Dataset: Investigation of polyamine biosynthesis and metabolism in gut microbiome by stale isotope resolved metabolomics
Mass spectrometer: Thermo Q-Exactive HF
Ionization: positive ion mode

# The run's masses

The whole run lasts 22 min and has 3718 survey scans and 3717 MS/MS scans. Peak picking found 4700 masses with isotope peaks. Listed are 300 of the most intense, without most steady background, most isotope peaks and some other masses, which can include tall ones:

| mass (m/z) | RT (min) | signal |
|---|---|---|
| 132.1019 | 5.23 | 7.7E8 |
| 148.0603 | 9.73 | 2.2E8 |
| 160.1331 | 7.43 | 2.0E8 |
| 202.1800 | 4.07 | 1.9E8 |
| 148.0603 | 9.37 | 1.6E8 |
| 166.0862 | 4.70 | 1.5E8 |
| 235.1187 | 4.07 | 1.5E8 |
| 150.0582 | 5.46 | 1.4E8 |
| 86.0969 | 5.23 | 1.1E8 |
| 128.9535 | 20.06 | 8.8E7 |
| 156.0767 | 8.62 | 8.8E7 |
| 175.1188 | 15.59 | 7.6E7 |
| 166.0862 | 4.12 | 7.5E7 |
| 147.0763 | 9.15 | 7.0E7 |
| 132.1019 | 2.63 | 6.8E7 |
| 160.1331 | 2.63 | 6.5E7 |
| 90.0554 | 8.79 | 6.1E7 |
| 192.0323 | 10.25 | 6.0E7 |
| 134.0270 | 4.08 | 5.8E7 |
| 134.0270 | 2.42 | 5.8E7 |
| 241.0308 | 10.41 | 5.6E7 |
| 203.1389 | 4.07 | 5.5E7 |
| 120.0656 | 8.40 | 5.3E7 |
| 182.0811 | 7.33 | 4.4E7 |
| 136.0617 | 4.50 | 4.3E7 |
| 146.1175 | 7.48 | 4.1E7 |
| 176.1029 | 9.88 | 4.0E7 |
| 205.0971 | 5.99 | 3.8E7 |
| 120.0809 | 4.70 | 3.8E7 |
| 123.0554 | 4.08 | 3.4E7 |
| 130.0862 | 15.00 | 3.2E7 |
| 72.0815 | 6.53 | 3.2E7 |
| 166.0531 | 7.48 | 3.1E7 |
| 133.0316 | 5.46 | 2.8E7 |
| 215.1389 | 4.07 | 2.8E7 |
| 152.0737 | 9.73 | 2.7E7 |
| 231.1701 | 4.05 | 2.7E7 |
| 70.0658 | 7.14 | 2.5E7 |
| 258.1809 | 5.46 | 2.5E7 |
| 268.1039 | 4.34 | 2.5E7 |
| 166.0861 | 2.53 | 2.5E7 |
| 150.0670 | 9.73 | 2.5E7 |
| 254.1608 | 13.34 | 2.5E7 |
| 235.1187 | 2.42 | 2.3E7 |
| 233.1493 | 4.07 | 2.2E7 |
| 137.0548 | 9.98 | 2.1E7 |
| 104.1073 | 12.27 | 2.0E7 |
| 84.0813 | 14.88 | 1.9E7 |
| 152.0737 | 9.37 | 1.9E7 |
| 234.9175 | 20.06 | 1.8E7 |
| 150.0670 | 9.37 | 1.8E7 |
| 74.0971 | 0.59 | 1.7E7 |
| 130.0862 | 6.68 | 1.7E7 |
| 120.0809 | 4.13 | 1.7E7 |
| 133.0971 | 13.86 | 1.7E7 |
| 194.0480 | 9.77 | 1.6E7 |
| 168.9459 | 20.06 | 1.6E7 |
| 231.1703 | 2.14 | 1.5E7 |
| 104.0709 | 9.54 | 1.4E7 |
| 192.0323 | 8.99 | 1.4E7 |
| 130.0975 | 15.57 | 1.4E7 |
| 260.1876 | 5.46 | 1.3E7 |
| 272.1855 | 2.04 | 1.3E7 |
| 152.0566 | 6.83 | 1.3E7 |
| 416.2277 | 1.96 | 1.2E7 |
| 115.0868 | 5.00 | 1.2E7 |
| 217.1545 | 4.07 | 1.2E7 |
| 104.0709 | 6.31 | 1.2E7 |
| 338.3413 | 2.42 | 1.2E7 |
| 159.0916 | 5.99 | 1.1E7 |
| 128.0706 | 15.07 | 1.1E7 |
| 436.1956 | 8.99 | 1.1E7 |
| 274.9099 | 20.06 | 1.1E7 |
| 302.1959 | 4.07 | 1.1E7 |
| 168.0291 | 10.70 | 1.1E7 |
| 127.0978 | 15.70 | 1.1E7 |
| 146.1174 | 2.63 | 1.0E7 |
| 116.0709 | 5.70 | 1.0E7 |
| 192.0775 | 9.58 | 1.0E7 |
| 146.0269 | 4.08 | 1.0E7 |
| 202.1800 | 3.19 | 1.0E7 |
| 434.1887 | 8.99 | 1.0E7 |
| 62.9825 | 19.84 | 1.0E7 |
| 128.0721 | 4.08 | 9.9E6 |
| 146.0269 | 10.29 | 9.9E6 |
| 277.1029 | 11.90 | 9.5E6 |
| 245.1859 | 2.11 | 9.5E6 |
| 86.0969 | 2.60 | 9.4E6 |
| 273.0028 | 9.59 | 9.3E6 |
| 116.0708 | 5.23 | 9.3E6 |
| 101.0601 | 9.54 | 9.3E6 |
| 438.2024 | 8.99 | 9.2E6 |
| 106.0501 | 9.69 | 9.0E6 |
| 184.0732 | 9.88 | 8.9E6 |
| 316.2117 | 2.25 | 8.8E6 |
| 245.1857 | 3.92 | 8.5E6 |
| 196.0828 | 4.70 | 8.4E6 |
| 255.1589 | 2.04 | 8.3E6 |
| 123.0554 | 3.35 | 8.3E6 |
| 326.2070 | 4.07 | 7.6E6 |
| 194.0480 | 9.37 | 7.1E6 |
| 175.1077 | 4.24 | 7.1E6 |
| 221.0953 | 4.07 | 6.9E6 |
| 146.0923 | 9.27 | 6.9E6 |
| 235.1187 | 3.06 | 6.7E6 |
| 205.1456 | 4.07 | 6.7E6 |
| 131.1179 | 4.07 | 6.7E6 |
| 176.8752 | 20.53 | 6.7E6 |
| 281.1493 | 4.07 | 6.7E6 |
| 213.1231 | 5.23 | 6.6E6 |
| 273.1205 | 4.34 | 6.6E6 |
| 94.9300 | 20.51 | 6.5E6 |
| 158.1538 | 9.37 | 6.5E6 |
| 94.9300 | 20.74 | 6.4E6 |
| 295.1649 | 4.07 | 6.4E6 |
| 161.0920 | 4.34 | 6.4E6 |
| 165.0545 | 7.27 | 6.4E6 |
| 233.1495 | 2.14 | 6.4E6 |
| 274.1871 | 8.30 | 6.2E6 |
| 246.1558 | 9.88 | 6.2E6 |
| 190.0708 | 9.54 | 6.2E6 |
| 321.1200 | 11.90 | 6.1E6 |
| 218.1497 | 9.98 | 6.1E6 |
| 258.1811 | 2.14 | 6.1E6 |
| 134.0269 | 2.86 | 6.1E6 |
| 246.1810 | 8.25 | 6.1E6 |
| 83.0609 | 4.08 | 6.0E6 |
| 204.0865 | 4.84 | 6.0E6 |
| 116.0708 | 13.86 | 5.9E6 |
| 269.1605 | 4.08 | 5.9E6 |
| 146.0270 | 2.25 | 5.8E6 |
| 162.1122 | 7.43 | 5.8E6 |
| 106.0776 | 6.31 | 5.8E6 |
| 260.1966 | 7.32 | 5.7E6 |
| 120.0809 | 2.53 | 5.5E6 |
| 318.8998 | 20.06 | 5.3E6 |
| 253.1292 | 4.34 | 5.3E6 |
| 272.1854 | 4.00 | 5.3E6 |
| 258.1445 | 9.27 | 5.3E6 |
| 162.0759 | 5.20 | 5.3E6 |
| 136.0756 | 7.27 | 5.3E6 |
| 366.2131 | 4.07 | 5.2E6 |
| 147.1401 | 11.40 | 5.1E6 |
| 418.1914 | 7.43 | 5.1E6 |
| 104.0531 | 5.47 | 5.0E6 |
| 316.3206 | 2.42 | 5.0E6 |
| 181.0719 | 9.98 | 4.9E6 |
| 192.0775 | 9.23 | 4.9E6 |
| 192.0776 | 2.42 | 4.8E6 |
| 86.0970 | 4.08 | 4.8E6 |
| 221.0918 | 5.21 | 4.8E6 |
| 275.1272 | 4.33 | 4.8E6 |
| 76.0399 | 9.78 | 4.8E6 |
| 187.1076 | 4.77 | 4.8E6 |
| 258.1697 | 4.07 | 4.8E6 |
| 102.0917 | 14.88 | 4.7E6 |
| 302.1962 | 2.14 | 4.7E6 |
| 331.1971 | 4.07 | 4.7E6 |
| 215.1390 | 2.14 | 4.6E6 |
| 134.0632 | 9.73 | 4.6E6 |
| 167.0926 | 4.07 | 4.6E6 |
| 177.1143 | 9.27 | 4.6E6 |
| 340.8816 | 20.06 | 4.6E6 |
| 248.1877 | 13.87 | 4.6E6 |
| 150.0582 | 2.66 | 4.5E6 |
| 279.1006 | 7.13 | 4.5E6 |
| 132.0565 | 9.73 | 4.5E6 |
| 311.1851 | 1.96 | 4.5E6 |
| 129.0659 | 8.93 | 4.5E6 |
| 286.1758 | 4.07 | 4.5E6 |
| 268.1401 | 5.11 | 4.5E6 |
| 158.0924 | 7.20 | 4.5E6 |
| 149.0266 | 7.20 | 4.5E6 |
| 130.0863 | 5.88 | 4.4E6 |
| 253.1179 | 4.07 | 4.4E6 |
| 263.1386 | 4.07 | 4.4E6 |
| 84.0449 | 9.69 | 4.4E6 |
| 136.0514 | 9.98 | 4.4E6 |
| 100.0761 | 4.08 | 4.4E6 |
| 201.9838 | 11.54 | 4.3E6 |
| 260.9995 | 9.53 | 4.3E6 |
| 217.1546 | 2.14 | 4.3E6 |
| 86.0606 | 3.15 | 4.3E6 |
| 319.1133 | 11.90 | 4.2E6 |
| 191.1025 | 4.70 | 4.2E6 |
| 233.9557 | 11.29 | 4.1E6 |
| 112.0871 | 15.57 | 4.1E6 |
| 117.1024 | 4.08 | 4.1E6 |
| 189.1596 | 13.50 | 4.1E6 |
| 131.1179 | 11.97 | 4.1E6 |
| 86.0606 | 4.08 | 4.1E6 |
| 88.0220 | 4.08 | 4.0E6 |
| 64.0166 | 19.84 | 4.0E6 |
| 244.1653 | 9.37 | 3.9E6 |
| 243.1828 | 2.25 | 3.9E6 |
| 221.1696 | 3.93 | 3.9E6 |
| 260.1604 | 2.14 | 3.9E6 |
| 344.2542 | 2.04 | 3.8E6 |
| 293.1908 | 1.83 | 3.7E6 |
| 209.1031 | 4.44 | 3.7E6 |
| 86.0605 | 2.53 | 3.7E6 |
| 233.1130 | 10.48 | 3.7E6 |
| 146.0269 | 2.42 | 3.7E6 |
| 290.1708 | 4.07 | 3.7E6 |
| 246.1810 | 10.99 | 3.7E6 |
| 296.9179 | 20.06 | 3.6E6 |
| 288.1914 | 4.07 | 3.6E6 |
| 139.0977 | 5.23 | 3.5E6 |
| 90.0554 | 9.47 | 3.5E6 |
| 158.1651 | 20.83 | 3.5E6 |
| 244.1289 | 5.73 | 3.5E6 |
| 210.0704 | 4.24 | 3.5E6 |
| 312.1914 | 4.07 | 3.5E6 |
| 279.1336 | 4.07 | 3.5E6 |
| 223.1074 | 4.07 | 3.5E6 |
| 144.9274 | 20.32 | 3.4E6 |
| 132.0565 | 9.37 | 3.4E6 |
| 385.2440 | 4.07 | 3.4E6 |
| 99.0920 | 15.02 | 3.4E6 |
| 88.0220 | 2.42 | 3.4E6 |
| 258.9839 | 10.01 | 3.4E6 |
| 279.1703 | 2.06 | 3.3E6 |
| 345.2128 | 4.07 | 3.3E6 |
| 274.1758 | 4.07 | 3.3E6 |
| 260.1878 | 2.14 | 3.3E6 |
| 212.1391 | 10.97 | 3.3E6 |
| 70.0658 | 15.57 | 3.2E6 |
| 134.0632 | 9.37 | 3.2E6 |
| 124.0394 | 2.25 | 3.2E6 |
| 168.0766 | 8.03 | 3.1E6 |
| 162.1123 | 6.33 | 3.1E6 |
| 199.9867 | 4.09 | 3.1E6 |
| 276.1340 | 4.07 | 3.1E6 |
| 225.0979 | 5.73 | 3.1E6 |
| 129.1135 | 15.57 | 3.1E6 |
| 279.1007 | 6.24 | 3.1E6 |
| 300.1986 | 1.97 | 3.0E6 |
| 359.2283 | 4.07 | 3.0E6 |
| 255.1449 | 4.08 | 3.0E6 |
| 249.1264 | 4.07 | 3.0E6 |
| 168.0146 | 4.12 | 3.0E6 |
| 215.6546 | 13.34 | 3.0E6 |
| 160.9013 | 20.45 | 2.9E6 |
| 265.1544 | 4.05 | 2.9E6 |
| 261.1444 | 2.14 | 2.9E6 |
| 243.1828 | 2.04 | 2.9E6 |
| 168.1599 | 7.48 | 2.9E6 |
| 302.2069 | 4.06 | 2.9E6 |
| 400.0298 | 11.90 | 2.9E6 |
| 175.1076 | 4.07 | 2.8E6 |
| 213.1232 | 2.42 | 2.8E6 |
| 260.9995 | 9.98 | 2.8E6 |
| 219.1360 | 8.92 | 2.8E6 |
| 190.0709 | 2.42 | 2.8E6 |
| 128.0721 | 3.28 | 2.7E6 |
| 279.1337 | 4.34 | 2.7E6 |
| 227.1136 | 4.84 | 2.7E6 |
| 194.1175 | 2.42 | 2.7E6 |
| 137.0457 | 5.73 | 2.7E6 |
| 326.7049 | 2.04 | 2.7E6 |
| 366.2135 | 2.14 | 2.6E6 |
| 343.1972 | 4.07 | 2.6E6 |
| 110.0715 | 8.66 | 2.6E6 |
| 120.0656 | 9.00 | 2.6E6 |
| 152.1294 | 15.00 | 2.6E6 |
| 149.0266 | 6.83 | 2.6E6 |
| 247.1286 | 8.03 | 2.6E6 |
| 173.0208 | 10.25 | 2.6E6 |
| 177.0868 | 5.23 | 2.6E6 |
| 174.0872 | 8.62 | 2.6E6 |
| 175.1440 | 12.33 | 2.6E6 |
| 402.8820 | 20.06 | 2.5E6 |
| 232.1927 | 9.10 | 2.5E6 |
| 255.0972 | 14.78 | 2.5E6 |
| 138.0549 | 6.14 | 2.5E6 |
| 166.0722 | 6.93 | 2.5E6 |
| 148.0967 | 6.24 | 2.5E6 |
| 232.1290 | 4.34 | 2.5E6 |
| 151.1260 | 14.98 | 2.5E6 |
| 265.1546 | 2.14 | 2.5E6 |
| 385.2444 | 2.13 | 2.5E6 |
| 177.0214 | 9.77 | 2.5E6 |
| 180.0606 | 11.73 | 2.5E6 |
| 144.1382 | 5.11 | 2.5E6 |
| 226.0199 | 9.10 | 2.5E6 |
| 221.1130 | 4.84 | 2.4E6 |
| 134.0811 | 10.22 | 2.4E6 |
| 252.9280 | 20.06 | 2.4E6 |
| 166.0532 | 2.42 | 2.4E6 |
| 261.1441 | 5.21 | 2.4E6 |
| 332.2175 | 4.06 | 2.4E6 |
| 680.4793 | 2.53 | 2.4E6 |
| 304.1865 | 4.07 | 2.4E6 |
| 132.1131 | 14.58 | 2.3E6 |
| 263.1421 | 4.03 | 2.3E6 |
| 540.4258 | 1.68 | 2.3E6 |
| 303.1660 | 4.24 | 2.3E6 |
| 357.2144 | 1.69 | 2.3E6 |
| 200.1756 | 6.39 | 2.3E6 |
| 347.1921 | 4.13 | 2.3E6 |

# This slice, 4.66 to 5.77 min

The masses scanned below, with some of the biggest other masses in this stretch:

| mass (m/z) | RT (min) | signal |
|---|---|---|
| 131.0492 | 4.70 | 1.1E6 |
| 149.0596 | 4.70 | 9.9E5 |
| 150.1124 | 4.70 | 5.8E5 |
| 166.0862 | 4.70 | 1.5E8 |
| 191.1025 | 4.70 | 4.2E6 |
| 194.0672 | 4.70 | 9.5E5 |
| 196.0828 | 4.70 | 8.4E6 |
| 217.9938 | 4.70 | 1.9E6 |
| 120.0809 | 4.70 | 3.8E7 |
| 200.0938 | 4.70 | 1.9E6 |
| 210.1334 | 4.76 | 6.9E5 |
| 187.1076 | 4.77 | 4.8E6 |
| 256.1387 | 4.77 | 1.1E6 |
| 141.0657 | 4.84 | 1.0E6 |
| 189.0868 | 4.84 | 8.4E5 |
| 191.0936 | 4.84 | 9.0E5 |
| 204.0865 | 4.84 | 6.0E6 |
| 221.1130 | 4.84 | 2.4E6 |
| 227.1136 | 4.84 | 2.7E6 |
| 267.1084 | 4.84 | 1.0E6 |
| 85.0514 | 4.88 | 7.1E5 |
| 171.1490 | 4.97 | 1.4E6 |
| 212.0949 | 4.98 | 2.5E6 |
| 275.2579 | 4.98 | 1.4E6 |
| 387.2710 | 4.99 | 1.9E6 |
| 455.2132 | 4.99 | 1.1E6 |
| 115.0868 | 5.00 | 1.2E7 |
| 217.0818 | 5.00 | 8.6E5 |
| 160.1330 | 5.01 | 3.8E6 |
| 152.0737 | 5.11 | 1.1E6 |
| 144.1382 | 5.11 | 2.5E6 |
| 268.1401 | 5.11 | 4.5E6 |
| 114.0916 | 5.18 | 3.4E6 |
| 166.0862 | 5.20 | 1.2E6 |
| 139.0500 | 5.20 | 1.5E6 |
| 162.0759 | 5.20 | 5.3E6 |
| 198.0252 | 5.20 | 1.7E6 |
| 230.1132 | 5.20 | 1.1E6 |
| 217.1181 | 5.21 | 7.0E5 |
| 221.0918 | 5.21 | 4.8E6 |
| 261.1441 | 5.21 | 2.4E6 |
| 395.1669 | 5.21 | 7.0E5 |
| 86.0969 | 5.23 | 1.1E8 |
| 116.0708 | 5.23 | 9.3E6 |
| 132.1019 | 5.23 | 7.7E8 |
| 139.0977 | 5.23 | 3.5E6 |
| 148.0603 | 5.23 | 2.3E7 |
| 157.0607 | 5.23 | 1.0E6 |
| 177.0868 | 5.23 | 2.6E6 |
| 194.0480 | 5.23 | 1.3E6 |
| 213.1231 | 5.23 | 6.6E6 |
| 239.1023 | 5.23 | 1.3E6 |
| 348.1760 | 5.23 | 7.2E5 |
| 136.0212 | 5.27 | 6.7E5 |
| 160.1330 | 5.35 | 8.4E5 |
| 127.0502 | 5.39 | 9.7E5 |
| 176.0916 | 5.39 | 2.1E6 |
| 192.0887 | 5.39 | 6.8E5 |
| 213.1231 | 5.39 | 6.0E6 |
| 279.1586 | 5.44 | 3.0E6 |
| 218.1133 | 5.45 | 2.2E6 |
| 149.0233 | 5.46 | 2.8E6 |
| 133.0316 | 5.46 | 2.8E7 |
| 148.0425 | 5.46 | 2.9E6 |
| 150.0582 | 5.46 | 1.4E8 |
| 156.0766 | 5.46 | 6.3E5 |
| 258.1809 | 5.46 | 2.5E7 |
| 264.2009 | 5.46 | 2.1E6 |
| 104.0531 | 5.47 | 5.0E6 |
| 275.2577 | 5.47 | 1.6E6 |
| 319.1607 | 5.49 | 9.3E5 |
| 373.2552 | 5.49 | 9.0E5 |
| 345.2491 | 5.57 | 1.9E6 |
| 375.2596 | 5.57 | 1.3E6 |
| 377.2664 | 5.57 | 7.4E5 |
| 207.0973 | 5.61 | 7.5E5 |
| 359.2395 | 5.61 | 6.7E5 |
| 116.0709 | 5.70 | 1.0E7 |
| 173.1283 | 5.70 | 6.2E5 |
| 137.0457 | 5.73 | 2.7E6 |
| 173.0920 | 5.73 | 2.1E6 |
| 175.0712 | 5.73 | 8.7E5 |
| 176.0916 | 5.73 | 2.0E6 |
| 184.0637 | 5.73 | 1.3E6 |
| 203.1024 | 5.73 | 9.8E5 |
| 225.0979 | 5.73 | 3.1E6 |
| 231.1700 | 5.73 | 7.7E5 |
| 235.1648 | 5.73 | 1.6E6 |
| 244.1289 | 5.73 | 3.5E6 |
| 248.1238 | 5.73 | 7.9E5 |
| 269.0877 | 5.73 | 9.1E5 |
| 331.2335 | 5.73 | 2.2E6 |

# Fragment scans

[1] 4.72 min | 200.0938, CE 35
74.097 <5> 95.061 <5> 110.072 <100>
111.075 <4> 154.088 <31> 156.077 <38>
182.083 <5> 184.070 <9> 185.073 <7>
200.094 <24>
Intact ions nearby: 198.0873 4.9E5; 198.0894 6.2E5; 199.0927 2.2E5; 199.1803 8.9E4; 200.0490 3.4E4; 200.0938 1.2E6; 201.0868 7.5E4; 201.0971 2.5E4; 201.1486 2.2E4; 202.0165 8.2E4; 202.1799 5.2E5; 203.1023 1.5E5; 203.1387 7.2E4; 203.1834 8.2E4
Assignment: Precursor loses CH2O2 to 154.088. By mass alone: 110.072 C5H8N3+. Formula: undetermined. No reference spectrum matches.

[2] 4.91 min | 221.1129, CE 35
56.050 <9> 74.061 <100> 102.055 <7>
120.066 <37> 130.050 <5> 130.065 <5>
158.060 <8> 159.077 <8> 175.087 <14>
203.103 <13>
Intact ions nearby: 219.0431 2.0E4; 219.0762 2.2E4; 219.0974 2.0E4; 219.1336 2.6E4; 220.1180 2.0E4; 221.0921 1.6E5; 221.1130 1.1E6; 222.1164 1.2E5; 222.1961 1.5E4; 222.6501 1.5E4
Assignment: Tentatively threonyl-threonine, CC(O)C(N)C(=O)NC(C(=O)O)C(C)O or a related isomer (C8H16N2O5, [M+H]+). Class: Carboxylic acids and derivatives.
Fragment ions: 56.050: C3H6N+ | 74.061: C3H8NO+ | 102.055: C4H8NO2+ | 120.066: C4H10NO3+ | 130.050: C5H8NO3+ (loss of C3H9NO2) | 159.077: C6H11N2O3+ (loss of C2H6O2) | 203.103: C8H15N2O4+ (loss of H2O)

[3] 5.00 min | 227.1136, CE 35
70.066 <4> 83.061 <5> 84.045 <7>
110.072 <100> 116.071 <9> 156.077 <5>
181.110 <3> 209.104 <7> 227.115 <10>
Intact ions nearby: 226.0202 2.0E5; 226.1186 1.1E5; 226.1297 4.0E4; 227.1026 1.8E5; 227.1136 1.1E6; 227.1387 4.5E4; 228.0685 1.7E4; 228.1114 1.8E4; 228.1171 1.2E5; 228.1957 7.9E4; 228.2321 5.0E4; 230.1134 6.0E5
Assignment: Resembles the [M+H]+ spectrum of Histidinyl-Isoleucine (CCC(C)C(NC(=O)C(N)Cc1c[nH]cn1)C(=O)O, m/z 269.1608); the precursor differs by -C3H6. (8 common, 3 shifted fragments) That gives C9H14N4O3 ([M+H]+).
Fragment ions: 70.066: C4H8N+ | 83.061: C4H7N2+ | 84.045: C4H6NO+ | 110.072: C5H8N3+ | 156.077: C6H10N3O2+ (loss of C3H5NO) | 181.110: C8H13N4O+ (loss of CH2O2) | 209.104: C9H13N4O2+ (loss of H2O) | 227.115: C9H15N4O3+ precursor

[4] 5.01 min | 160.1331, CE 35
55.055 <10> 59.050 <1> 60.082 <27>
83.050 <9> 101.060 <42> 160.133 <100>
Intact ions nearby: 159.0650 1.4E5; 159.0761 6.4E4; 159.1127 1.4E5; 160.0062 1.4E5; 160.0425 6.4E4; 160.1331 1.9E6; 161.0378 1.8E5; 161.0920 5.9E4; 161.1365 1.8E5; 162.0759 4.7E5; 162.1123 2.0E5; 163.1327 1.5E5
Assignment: Ion formula C8H18NO2+; adduct and structure open.
Fragment ions: 55.055: C4H7+ | 60.082: C3H10N+ | 83.050: C5H7O+ | 101.060: C5H9O2+ (loss of C3H9N) | 160.133: C8H18NO2+ precursor

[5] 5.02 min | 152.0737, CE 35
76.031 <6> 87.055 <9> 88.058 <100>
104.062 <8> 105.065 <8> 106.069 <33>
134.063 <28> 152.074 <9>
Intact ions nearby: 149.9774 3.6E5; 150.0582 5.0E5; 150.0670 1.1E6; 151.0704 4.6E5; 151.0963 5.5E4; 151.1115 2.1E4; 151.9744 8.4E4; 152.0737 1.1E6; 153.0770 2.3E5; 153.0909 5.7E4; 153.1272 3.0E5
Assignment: Precursor loses H2O to 134.063, CH2O2 to 106.069, CH2O2 + H2O to 88.058. Formula: undetermined. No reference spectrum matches.

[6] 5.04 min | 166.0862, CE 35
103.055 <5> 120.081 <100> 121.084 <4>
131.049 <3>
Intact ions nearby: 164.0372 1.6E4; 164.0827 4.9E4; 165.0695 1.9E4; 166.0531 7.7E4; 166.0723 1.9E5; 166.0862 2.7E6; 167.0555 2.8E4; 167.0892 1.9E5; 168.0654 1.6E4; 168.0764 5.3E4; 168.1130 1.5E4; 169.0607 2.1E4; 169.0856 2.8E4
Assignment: Level 2: Phenylalanine | C9H11NO2 | [M+H]+ | NC(Cc1ccccc1)C(=O)O.
Fragment ions: 103.055: C8H7+ (loss of CH5NO2) | 120.081: C8H10N+ (loss of CH2O2) | 131.049: C9H7O+ (loss of H2O + NH3)

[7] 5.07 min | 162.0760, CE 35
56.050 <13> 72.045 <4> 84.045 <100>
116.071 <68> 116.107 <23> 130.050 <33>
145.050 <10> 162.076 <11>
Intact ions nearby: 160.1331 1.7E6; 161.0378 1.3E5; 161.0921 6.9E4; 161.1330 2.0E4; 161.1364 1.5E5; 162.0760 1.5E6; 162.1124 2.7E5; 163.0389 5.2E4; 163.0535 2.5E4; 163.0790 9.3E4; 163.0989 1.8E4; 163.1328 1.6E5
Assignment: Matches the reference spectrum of Glutamic acid gamma methyl ester. Formula C6H11NO4, ion [M+H]+, structure COC(=O)CCC(N)C(=O)O.
Fragment ions: 56.050: C3H6N+ | 84.045: C4H6NO+ (loss of C2H6O3) | 116.071: C5H10NO2+ (loss of CH2O2) | 130.050: C5H8NO3+ (loss of CH4O) | 145.050: C6H9O4+ (loss of NH3) | 162.076: C6H12NO4+ precursor

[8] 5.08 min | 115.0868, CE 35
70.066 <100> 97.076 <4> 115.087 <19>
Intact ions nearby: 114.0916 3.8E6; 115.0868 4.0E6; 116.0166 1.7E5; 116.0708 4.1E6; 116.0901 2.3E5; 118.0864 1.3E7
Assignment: C5H11N2O+; most likely C5H10N2O as [M+H]+. No structure assigned. Class: Carboxylic acids and derivatives.
Fragment ions: 70.066: C4H8N+ (loss of CH3NO) | 97.076: C5H9N2+ (loss of H2O) | 115.087: C5H11N2O+ precursor
Ranked candidates: 3-aminopiperidin-2-one, NC1CCCNC1=O as [M+H]+, p=37% | prolinamide, NC(=O)C1CCCN1 as [M+H]+, p=6% | Ornithine, NCCCC(N)C(=O)O as [M+H-H2O]+, p=5% | not listed, p=52%

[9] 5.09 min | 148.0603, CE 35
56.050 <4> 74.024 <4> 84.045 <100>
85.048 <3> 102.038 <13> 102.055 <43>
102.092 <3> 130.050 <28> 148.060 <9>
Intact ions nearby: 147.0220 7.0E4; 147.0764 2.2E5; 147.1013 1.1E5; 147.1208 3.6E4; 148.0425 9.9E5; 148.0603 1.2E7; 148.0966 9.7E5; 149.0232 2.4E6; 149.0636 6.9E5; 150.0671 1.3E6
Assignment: Level 2: glutamic acid | C5H9NO4 | [M+H]+ | NC(CCC(=O)O)C(=O)O.
Fragment ions: 56.050: C3H6N+ (loss of C2H4O4) | 84.045: C4H6NO+ (loss of CH2O2 + H2O) | 102.055: C4H8NO2+ (loss of CH2O2) | 130.050: C5H8NO3+ (loss of H2O) | 148.060: C5H10NO4+ precursor

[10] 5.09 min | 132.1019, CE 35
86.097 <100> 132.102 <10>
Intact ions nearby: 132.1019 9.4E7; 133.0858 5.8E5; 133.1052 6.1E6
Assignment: C6H14NO2+; most likely C6H13NO2 as [M+H]+. No structure assigned. Class: Carboxylic acids and derivatives.
Fragment ions: 86.097: C5H12N+ (loss of CH2O2) | 132.102: C6H14NO2+ precursor
Ranked candidates for C6H13NO2 [M+H]+: Leucine, CC(C)CC(N)C(=O)O, p=30% | Isoleucine, CCC(C)C(N)C(=O)O, p=8% | not listed, p=62%

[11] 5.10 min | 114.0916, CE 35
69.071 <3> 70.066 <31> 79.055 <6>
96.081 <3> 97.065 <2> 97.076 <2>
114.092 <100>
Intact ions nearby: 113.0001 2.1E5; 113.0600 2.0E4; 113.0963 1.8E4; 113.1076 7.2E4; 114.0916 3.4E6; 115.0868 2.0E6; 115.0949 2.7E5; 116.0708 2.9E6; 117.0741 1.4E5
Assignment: Ion formula C6H12NO+; adduct and structure open.
Fragment ions: 69.071: C5H9+ (loss of CH3NO) | 70.066: C4H8N+ (loss of C2H4O) | 79.055: C6H7+ (loss of H2O + NH3) | 96.081: C6H10N+ (loss of H2O) | 97.065: C6H9O+ (loss of NH3) | 114.092: C6H12NO+ precursor

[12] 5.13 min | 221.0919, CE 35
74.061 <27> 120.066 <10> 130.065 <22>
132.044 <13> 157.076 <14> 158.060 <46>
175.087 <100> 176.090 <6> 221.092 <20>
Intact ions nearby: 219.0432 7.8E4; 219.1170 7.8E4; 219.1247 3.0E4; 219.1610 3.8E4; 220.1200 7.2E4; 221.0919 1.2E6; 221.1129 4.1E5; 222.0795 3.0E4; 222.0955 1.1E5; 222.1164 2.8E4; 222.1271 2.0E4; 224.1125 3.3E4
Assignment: [M+H]+ of C11H12N2O3; best candidate, uncertain: Oxindolylalanine, NC(CC1C(=O)Nc2ccccc21)C(=O)O.
Fragment ions: 74.061: C3H8NO+ | 130.065: C9H8N+ (loss of C2H5NO3) | 132.044: C8H6NO+ (loss of C3H7NO2) | 157.076: C10H9N2+ (loss of CH2O2 + H2O) | 158.060: C10H8NO+ (loss of CH5NO2) | 175.087: C10H11N2O+ (loss of CH2O2) | 221.092: C11H13N2O3+ precursor
Ranked candidates for C11H12N2O3 [M+H]+: Oxindolylalanine, NC(CC1C(=O)Nc2ccccc21)C(=O)O, p=62% | O=C(O)C1CC2c3ccccc3NOC2N1, p=4% | 2-(3-amino-2-oxo-3,4-dihydro-1H-quinolin-4-yl)acetic acid, NC1C(=O)Nc2ccccc2C1CC(=O)O, p=4% | O=C(O)C1CC2(O)c3ccccc3NC2N1, p=3% | not listed, p=27%

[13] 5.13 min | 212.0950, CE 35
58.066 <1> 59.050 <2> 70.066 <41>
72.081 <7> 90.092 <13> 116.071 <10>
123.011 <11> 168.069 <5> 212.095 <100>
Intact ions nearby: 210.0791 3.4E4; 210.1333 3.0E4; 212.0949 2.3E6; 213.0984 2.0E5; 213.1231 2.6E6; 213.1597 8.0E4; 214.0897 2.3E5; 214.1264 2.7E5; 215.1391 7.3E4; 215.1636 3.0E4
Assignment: Tentative composition C7H18NO4S+.
Fragment ions: 70.066: C4H8N+ | 72.081: C4H10N+ | 90.092: C4H12NO+ | 116.071: C5H10NO2+ | 123.011: C3H7O3S+ (loss of C4H11NO) | 168.069: C5H14NO3S+ (loss of C2H4O) | 212.095: C7H18NO4S+ precursor
Ranked candidates for C7H17NO4S [M+H]+: C[N+](C)(CCO)CCCS(=O)(=O)[O-], p=46% | not listed, p=54%

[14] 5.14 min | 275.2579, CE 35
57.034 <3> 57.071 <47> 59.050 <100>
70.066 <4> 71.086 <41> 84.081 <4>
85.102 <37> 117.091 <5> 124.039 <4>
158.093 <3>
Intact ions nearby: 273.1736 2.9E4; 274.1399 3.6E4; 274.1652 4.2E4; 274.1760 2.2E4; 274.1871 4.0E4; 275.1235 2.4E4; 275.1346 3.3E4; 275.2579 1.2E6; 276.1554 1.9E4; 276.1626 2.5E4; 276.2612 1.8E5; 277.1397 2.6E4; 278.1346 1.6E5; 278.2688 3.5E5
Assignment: C16H35O3+; most likely C16H34O3 as [M+H]+. No structure assigned.
Fragment ions: 57.071: C4H9+ | 59.050: C3H7O+ | 71.086: C5H11+ | 85.102: C6H13+ | 117.091: C6H13O2+
Ranked candidates for C16H34O3 [M+H]+: 1-(1-decoxypropan-2-yloxy)propan-2-ol, CCCCCCCCCCOCC(C)OCC(C)O, p=11% | CC(C)CCCC(C)CCOCC(C)OCC(C)O (in silico), p=8% | not listed, p=81%

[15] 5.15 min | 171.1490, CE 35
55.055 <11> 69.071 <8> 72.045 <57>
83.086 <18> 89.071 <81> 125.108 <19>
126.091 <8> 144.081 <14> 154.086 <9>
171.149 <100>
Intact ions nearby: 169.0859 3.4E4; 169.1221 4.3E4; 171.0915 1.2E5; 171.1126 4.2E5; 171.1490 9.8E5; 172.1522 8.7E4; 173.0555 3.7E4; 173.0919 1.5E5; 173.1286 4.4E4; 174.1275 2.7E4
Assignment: C9H19N2O+; most likely C9H18N2O as [M+H]+. No structure assigned.
Fragment ions: 55.055: C4H7+ | 69.071: C5H9+ | 72.045: C3H6NO+ (loss of C6H13N) | 83.086: C6H11+ (loss of C3H8N2O) | 89.071: C3H9N2O+ (loss of C6H10) | 125.108: C7H13N2+ (loss of C2H6O) | 126.091: C7H12NO+ (loss of C2H7N) | 171.149: C9H19N2O+ precursor
Ranked candidates for C9H18N2O [M+H]+: 3-Cyclohexyl-1,1-dimethylurea, CN(C)C(=O)NC1CCCCC1, p=33% | not listed, p=67%

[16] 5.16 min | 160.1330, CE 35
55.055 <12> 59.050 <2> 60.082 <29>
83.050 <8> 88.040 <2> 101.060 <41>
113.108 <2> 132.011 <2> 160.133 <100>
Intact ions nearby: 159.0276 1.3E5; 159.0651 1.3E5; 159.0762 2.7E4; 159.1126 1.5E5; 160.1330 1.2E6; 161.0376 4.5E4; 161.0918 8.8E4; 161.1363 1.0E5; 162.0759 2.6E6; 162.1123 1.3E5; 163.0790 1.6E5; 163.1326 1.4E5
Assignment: Ion formula C8H18NO2+; adduct and structure open.
Fragment ions: 55.055: C4H7+ | 59.050: C3H7O+ | 60.082: C3H10N+ | 83.050: C5H7O+ | 88.040: C3H6NO2+ (loss of C5H12) | 101.060: C5H9O2+ (loss of C3H9N) | 160.133: C8H18NO2+ precursor

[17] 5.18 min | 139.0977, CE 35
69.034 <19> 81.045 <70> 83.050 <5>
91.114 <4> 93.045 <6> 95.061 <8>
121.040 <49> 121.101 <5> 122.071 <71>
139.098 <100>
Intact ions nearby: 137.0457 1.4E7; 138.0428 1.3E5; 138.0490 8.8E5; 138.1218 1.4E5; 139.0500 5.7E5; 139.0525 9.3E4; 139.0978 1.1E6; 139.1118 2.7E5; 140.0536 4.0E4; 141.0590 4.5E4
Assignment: Tentative composition C6H11N4+. The call may need more than this one scan.
Fragment ions: 81.045: C4H5N2+ (loss of C2H6N2) | 93.045: C5H5N2+ (loss of CH6N2) | 95.061: C5H7N2+ (loss of CH4N2) | 122.071: C6H8N3+ (loss of NH3) | 139.098: C6H11N4+ precursor

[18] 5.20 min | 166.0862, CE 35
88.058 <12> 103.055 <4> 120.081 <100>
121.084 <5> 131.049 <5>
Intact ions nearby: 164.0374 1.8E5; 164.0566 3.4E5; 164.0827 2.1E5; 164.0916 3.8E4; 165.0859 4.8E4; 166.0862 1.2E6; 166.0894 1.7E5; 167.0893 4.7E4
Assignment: [M+H]+, C9H11NO2, O=C(O)C(N)Cc1ccccc1, Phenylalanine [level 2]. (Organic acids and derivatives > Carboxylic acids and derivatives).
Fragment ions: 103.055: C8H7+ (loss of CH5NO2) | 120.081: C8H10N+ (loss of CH2O2) | 131.049: C9H7O+ (loss of H2O + NH3)

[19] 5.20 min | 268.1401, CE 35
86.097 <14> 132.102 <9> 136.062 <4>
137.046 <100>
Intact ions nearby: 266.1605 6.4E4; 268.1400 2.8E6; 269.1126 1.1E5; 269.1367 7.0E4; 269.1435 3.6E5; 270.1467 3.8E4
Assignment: C11H18N5O3+; most likely C11H17N5O3 as [M+H]+. No structure assigned. Class: Carboxylic acids and derivatives.
Fragment ions: 86.097: C5H12N+ | 132.102: C6H14NO2+ | 136.062: C5H6N5+ | 137.046: C5H5N4O+

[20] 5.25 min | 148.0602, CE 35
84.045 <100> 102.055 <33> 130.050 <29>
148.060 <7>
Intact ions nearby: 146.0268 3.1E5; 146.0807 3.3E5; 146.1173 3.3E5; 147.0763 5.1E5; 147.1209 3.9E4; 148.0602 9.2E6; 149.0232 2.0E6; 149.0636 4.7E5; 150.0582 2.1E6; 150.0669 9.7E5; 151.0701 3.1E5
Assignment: glutamic acid, C5H9NO4, [M+H]+, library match (level 2). SMILES NC(CCC(=O)O)C(=O)O.
Fragment ions: 84.045: C4H6NO+ (loss of CH2O2 + H2O) | 102.055: C4H8NO2+ (loss of CH2O2) | 130.050: C5H8NO3+ (loss of H2O) | 148.060: C5H10NO4+ precursor

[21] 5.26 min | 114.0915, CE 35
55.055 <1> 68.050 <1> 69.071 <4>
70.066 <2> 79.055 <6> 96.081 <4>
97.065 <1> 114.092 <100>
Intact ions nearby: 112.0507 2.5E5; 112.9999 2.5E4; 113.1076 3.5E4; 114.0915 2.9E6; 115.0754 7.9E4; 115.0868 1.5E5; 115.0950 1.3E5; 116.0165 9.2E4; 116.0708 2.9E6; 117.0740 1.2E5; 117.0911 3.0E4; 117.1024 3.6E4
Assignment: Likely Caprolactam, OC1=NCCCCC1 (C6H11NO, [M+H]+).
Fragment ions: 55.055: C4H7+ (loss of C2H5NO) | 68.050: C4H6N+ (loss of C2H6O) | 69.071: C5H9+ (loss of CH3NO) | 70.066: C4H8N+ (loss of C2H4O) | 79.055: C6H7+ (loss of H2O + NH3) | 96.081: C6H10N+ (loss of H2O) | 97.065: C6H9O+ (loss of NH3) | 114.092: C6H12NO+ precursor
Ranked candidates for C6H11NO [M+H]+: Caprolactam, OC1=NCCCCC1, p=70% | not listed, p=30%

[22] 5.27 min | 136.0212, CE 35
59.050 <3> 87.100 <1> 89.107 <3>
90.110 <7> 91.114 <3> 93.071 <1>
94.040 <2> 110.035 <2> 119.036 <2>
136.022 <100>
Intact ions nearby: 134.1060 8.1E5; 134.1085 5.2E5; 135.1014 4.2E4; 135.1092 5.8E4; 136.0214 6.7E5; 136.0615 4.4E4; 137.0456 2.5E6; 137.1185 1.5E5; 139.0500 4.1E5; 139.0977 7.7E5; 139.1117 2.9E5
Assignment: Formula: undetermined. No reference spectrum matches.

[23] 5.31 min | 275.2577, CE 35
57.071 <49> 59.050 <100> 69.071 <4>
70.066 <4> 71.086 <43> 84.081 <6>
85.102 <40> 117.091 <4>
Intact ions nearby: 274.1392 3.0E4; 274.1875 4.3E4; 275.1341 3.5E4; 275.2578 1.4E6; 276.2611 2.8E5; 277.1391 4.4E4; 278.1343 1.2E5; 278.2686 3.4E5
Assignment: C16H35O3+; most likely C16H34O3 as [M+H]+. No structure assigned.
Fragment ions: 57.071: C4H9+ | 59.050: C3H7O+ | 69.071: C5H9+ | 71.086: C5H11+ | 85.102: C6H13+ | 117.091: C6H13O2+
Ranked candidates for C16H34O3 [M+H]+: 1-(1-decoxypropan-2-yloxy)propan-2-ol, CCCCCCCCCCOCC(C)OCC(C)O, p=11% | CC(C)CCCC(C)CCOCC(C)OCC(C)O (in silico), p=8% | not listed, p=81%

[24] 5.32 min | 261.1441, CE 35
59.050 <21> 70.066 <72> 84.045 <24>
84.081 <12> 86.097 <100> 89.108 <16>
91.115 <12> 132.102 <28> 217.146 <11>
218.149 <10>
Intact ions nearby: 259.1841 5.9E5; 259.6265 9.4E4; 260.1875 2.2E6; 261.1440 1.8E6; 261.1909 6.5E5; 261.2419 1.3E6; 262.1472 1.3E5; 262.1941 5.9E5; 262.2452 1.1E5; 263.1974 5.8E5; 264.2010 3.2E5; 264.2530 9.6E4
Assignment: C11H21N2O5+; most likely C11H20N2O5 as [M+H]+. No structure assigned. Class: Carboxylic acids and derivatives.
Fragment ions: 59.050: C3H7O+ | 70.066: C4H8N+ | 84.045: C4H6NO+ | 84.081: C5H10N+ | 86.097: C5H12N+ | 89.108: C4H13N2+ | 132.102: C6H14NO2+

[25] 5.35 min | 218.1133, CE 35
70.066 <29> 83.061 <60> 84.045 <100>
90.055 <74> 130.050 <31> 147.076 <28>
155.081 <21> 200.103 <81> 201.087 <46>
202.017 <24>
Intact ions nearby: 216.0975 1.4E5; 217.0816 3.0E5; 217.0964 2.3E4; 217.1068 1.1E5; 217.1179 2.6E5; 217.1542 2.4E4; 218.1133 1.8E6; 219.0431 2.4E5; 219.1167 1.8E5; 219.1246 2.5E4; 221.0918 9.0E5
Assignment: C8H16N3O4+; most likely C8H15N3O4 as [M+H]+. No structure assigned. Class: Carboxylic acids and derivatives.
Fragment ions: 70.066: C4H8N+ | 83.061: C4H7N2+ | 84.045: C4H6NO+ | 90.055: C3H8NO2+ | 130.050: C5H8NO3+ (loss of C3H8N2O) | 147.076: C5H11N2O3+ (loss of C3H5NO) | 155.081: C7H11N2O2+ (loss of CH5NO2) | 200.103: C8H14N3O3+ (loss of H2O) | 201.087: C8H13N2O4+ (loss of NH3)
Ranked candidates for C8H15N3O4 [M+H]+: H-Gln-Ala-OH, CC(NC(=O)C(N)CCC(N)=O)C(=O)O, p=52% | not listed, p=48%

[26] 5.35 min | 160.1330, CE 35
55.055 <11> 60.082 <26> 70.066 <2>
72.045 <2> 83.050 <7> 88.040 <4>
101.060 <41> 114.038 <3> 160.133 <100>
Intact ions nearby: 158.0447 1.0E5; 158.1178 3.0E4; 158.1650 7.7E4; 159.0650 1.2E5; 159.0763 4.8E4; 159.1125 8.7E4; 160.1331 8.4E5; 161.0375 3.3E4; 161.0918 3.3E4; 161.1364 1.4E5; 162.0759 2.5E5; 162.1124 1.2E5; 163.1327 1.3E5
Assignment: Ion formula C8H18NO2+; adduct and structure open.
Fragment ions: 55.055: C4H7+ | 60.082: C3H10N+ | 70.066: C4H8N+ (loss of C4H10O2) | 72.045: C3H6NO+ (loss of C5H12O) | 83.050: C5H7O+ | 88.040: C3H6NO2+ (loss of C5H12) | 101.060: C5H9O2+ (loss of C3H9N) | 160.133: C8H18NO2+ precursor

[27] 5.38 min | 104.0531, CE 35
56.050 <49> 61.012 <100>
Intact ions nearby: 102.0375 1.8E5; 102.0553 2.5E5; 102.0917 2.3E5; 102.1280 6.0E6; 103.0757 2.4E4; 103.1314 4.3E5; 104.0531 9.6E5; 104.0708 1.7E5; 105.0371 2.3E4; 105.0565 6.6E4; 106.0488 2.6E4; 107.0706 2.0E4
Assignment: Ion formula C4H10NS+; adduct and structure open. May be an in-source fragment.
Fragment ions: 56.050: C3H6N+ (loss of CH4S) | 61.012: C2H5S+ (loss of C2H5N)

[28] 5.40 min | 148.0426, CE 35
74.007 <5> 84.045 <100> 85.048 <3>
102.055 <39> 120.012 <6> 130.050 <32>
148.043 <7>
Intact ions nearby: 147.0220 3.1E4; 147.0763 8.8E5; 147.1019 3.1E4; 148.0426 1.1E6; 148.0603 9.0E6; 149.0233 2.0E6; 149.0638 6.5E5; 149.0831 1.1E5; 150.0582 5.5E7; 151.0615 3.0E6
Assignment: Tentative composition C5H10NO2S+. The spectrum may be mixed.
Fragment ions: 74.007: C2H4NS+ (loss of C3H6O2) | 84.045: C4H6NO+ (loss of CH4OS) | 102.055: C4H8NO2+ (loss of CH2S) | 120.012: C3H6NO2S+ (loss of C2H4) | 148.043: C5H10NO2S+ precursor

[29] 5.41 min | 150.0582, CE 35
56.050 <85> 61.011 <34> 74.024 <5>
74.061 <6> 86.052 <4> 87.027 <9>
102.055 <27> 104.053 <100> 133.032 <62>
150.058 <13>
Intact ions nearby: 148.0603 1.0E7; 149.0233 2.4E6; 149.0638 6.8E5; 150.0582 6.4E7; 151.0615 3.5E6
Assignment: Putatively Methionine (C5H11NO2S, [M+H]+): C(CC(N)C(=O)O)SC Stereochemistry is not determined.
Fragment ions: 56.050: C3H6N+ (loss of C2H6O2S) | 61.011: C2H5S+ (loss of C3H7NO2) | 74.024: C2H4NO2+ (loss of C3H8S) | 74.061: C3H8NO+ (loss of C2H4OS) | 87.027: C4H7S+ (loss of CH5NO2) | 102.055: C4H8NO2+ (loss of CH4S) | 104.053: C4H10NS+ (loss of CH2O2) | 133.032: C5H9O2S+ (loss of NH3) | 150.058: C5H12NO2S+ precursor

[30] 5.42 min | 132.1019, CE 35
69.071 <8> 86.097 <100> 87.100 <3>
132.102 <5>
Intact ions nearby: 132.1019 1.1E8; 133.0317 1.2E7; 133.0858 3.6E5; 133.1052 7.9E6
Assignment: C6H14NO2+; most likely C6H13NO2 as [M+H]+. No structure assigned. Class: Carboxylic acids and derivatives.
Fragment ions: 69.071: C5H9+ (loss of CH5NO2) | 86.097: C5H12N+ (loss of CH2O2) | 132.102: C6H14NO2+ precursor
Ranked candidates for C6H13NO2 [M+H]+: Leucine, CC(C)CC(N)C(=O)O, p=15% | Isoleucine, CCC(C)C(N)C(=O)O, p=8% | not listed, p=77%

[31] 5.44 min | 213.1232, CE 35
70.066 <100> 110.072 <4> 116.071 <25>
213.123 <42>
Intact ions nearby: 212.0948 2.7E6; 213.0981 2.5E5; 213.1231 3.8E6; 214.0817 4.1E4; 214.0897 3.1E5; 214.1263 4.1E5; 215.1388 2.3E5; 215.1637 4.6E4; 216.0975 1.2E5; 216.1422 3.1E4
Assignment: Tentatively Pro-Pro, O=C(O)C1CCCN1C(=O)C1CCCN1 or a related isomer (C10H16N2O3, [M+H]+). Class: Carboxylic acids and derivatives.
Fragment ions: 70.066: C4H8N+ | 116.071: C5H10NO2+ (loss of C5H7NO) | 213.123: C10H17N2O3+ precursor

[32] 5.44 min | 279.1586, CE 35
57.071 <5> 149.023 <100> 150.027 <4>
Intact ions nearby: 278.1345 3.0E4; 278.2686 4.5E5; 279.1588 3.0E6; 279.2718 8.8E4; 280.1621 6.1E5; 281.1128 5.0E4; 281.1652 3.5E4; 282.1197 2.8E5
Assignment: Tentatively Dibutyl phthalate, CCCCOC(=O)c1ccccc1C(=O)OCCCC or a related isomer (C16H22O4, [M+H]+). Class: Benzene and substituted derivatives.
Fragment ions: 57.071: C4H9+ | 149.023: C8H5O3+

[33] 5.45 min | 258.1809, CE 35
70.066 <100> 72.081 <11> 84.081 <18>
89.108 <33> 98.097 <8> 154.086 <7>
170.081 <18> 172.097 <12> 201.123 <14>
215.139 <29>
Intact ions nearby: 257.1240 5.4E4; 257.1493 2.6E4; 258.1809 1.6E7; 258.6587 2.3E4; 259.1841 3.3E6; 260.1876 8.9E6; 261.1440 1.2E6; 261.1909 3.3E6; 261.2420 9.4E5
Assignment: Tentative composition C12H24N3O3+.
Fragment ions: 70.066: C4H8N+ | 72.081: C4H10N+ | 84.081: C5H10N+ | 89.108: C4H13N2+ | 98.097: C6H12N+ | 154.086: C8H12NO2+ | 170.081: C8H12NO3+ (loss of C4H12N2) | 172.097: C8H14NO3+ (loss of C4H10N2) | 201.123: C9H17N2O3+ (loss of C3H7N) | 215.139: C10H19N2O3+ (loss of C2H5N)

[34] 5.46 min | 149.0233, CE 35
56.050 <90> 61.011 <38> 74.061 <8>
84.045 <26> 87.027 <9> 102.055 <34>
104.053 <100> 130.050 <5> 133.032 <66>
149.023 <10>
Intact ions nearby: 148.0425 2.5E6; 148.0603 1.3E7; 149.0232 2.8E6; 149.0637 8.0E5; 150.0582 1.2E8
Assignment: Tentative composition C8H5O3+. May be an in-source fragment. Much of the strong signal is not assigned to this ion.

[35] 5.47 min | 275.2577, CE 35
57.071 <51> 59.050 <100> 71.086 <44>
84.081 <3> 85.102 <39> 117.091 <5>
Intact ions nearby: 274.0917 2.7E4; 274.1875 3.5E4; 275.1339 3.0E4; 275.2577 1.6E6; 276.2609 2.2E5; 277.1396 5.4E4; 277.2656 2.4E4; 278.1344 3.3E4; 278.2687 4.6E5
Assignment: C16H35O3+; most likely C16H34O3 as [M+H]+. No structure assigned.
Fragment ions: 57.071: C4H9+ | 59.050: C3H7O+ | 71.086: C5H11+ | 85.102: C6H13+ | 117.091: C6H13O2+
Ranked candidates for C16H34O3 [M+H]+: 1-(1-decoxypropan-2-yloxy)propan-2-ol, CCCCCCCCCCOCC(C)OCC(C)O, p=11% | CC(C)CCCC(C)CCOCC(C)OCC(C)O (in silico), p=8% | not listed, p=81%

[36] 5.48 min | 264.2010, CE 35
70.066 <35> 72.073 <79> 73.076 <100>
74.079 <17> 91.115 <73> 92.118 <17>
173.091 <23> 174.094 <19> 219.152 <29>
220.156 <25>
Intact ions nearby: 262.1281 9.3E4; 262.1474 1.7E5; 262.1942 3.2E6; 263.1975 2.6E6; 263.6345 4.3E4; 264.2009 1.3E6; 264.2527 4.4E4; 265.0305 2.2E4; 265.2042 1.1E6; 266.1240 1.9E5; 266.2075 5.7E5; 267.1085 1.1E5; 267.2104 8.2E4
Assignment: By mass alone: 73.076 C3H9N2+. Formula: undetermined. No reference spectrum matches.

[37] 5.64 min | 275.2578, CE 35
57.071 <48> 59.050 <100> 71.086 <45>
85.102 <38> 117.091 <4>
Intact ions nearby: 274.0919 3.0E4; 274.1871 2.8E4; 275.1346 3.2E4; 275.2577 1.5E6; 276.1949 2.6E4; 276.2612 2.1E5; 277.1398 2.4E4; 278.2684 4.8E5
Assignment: C16H35O3+; most likely C16H34O3 as [M+H]+. No structure assigned.
Fragment ions: 57.071: C4H9+ | 59.050: C3H7O+ | 71.086: C5H11+ | 85.102: C6H13+ | 117.091: C6H13O2+
Ranked candidates for C16H34O3 [M+H]+: 1-(1-decoxypropan-2-yloxy)propan-2-ol, CCCCCCCCCCOCC(C)OCC(C)O, p=11% | CC(C)CCCC(C)CCOCC(C)OCC(C)O (in silico), p=8% | not listed, p=81%

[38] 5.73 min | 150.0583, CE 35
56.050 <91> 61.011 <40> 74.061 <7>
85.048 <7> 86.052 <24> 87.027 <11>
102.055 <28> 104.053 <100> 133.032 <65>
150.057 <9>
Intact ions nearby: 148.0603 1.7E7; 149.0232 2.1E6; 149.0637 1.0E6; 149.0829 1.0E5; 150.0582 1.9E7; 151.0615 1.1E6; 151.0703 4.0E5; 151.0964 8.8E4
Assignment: Methionine, C5H11NO2S, [M+H]+, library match (level 2). SMILES CSCCC(N)C(=O)O.
Fragment ions: 56.050: C3H6N+ (loss of C2H6O2S) | 61.011: C2H5S+ (loss of C3H7NO2) | 74.061: C3H8NO+ (loss of C2H4OS) | 87.027: C4H7S+ (loss of CH5NO2) | 102.055: C4H8NO2+ (loss of CH4S) | 104.053: C4H10NS+ (loss of CH2O2) | 133.032: C5H9O2S+ (loss of NH3) | 150.057: C5H12NO2S+ precursor

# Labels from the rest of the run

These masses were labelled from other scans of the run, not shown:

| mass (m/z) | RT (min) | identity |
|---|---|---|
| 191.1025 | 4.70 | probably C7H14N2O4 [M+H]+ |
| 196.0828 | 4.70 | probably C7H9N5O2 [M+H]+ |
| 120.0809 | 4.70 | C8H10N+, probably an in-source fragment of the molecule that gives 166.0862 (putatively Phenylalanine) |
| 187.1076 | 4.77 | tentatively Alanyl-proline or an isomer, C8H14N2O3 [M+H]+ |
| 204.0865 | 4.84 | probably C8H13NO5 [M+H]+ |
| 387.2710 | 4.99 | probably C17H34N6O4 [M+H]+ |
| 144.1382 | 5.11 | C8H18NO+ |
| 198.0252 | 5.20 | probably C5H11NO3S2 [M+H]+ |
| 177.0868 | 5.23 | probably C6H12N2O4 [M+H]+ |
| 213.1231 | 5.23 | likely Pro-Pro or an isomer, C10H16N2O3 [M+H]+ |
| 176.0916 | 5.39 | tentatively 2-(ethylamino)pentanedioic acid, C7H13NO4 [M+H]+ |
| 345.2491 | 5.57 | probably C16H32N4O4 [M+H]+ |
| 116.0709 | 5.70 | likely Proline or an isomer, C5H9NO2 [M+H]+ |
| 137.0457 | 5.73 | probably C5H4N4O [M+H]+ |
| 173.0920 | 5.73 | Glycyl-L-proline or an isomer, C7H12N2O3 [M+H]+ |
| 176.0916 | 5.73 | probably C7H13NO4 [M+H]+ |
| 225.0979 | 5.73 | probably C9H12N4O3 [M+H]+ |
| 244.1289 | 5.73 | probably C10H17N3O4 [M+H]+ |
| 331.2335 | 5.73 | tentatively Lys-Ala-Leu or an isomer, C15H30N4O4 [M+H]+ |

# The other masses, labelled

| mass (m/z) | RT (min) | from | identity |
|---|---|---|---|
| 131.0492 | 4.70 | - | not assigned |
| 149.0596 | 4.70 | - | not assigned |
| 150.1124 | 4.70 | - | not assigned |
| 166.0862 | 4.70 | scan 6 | putatively Phenylalanine, C9H11NO2 [M+H]+ |
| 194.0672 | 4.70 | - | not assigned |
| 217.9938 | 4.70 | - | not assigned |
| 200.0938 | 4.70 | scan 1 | not assigned |
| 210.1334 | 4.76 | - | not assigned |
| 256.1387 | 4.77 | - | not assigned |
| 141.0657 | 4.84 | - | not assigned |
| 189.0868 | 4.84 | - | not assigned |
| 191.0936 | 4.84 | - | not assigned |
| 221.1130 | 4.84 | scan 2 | tentatively threonyl-threonine or an isomer, C8H16N2O5 [M+H]+ |
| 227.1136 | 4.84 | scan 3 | probably C9H14N4O3 [M+H]+ |
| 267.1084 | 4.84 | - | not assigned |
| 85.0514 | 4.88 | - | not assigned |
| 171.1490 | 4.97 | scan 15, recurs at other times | probably C9H18N2O [M+H]+ (perhaps background, or a peak's tail) |
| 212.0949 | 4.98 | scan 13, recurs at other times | tentatively C7H18NO4S+ (perhaps background, or a peak's tail) |
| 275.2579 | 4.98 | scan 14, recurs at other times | probably C16H34O3 [M+H]+ (perhaps background, or a peak's tail) |
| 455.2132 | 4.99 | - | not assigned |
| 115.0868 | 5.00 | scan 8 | probably C5H10N2O [M+H]+ |
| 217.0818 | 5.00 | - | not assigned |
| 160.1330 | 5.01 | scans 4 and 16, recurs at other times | C8H18NO2+ (perhaps background, or a peak's tail) |
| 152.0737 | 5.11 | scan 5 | not assigned |
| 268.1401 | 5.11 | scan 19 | probably C11H17N5O3 [M+H]+ |
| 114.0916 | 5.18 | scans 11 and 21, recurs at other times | likely Caprolactam, C6H11NO [M+H]+, usually a lab contaminant (perhaps background, or a peak's tail) |
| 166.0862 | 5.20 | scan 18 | putatively Phenylalanine, C9H11NO2 [M+H]+ |
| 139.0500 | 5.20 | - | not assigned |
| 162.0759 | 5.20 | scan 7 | putatively Glutamic acid gamma methyl ester, C6H11NO4 [M+H]+ |
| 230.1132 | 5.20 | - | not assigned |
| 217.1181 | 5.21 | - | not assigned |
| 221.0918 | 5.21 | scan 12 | tentatively Oxindolylalanine, C11H12N2O3 [M+H]+ |
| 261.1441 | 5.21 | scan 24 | probably C11H20N2O5 [M+H]+ |
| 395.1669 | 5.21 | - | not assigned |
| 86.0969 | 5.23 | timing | probably an in-source fragment of the molecule that gives 132.1019 (C6H13NO2) |
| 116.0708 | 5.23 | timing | probably an in-source fragment of the molecule that gives 162.0759 (putatively Glutamic acid gamma methyl ester) |
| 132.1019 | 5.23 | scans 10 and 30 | probably C6H13NO2 [M+H]+ |
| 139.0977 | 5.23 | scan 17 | tentatively C6H11N4+ |
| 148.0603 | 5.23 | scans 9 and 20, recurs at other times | putatively glutamic acid, C5H9NO4 [M+H]+ (perhaps background, or a peak's tail) |
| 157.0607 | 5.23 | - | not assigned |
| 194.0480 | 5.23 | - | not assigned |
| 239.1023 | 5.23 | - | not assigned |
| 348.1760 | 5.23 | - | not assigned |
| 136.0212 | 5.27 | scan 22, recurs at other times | not assigned (perhaps background, or a peak's tail) |
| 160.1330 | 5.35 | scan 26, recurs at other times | C8H18NO2+ (perhaps background, or a peak's tail) |
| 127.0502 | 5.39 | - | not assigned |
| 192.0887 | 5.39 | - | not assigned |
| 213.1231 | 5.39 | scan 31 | tentatively Pro-Pro or an isomer, C10H16N2O3 [M+H]+ |
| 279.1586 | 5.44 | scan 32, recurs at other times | tentatively Dibutyl phthalate or an isomer, C16H22O4 [M+H]+, usually a lab contaminant (perhaps background, or a peak's tail) |
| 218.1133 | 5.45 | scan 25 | probably C8H15N3O4 [M+H]+ |
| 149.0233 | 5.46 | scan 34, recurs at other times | tentatively C8H5O3+ (the spectrum may be mixed) (perhaps background, or a peak's tail) |
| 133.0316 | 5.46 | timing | probably [M+H-NH3]+ of the molecule that gives 150.0582 (putatively Methionine) |
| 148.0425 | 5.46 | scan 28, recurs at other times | tentatively C5H10NO2S+ (the spectrum may be mixed) (perhaps background, or a peak's tail) |
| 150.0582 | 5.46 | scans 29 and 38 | putatively Methionine, C5H11NO2S [M+H]+ |
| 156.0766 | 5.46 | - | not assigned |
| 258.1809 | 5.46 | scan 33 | tentatively C12H24N3O3+ |
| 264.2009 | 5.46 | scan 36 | not assigned |
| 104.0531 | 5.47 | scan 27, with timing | C4H10NS+, probably an in-source fragment of the molecule that gives 150.0582 (putatively Methionine) |
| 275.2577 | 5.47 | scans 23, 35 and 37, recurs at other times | probably C16H34O3 [M+H]+ (perhaps background, or a peak's tail) |
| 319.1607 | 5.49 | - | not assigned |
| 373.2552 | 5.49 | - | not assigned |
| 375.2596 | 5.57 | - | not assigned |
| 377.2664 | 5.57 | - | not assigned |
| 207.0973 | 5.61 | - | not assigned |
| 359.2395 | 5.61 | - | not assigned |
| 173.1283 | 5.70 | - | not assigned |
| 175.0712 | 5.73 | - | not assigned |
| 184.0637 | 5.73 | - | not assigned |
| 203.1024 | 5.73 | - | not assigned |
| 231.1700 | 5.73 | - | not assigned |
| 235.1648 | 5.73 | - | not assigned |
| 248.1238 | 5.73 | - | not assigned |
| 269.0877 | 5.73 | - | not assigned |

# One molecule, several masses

- At 4.70 min, 2 masses probably come from one molecule, putatively Phenylalanine (C9H11NO2): 166.0862 [M+H]+ and 120.0809 fragment.
- At 5.20 min, 2 masses probably come from one molecule, putatively Glutamic acid gamma methyl ester (C6H11NO4): 162.0759 [M+H]+ and 116.0708 fragment.
- At 5.23 min, 2 masses probably come from one molecule, C6H13NO2: 132.1019 [M+H]+ and 86.0969 fragment.
- At 5.46 min, 3 masses probably come from one molecule, putatively Methionine (C5H11NO2S): 150.0582 [M+H]+, 133.0316 [M+H-NH3]+ and 104.0531 fragment.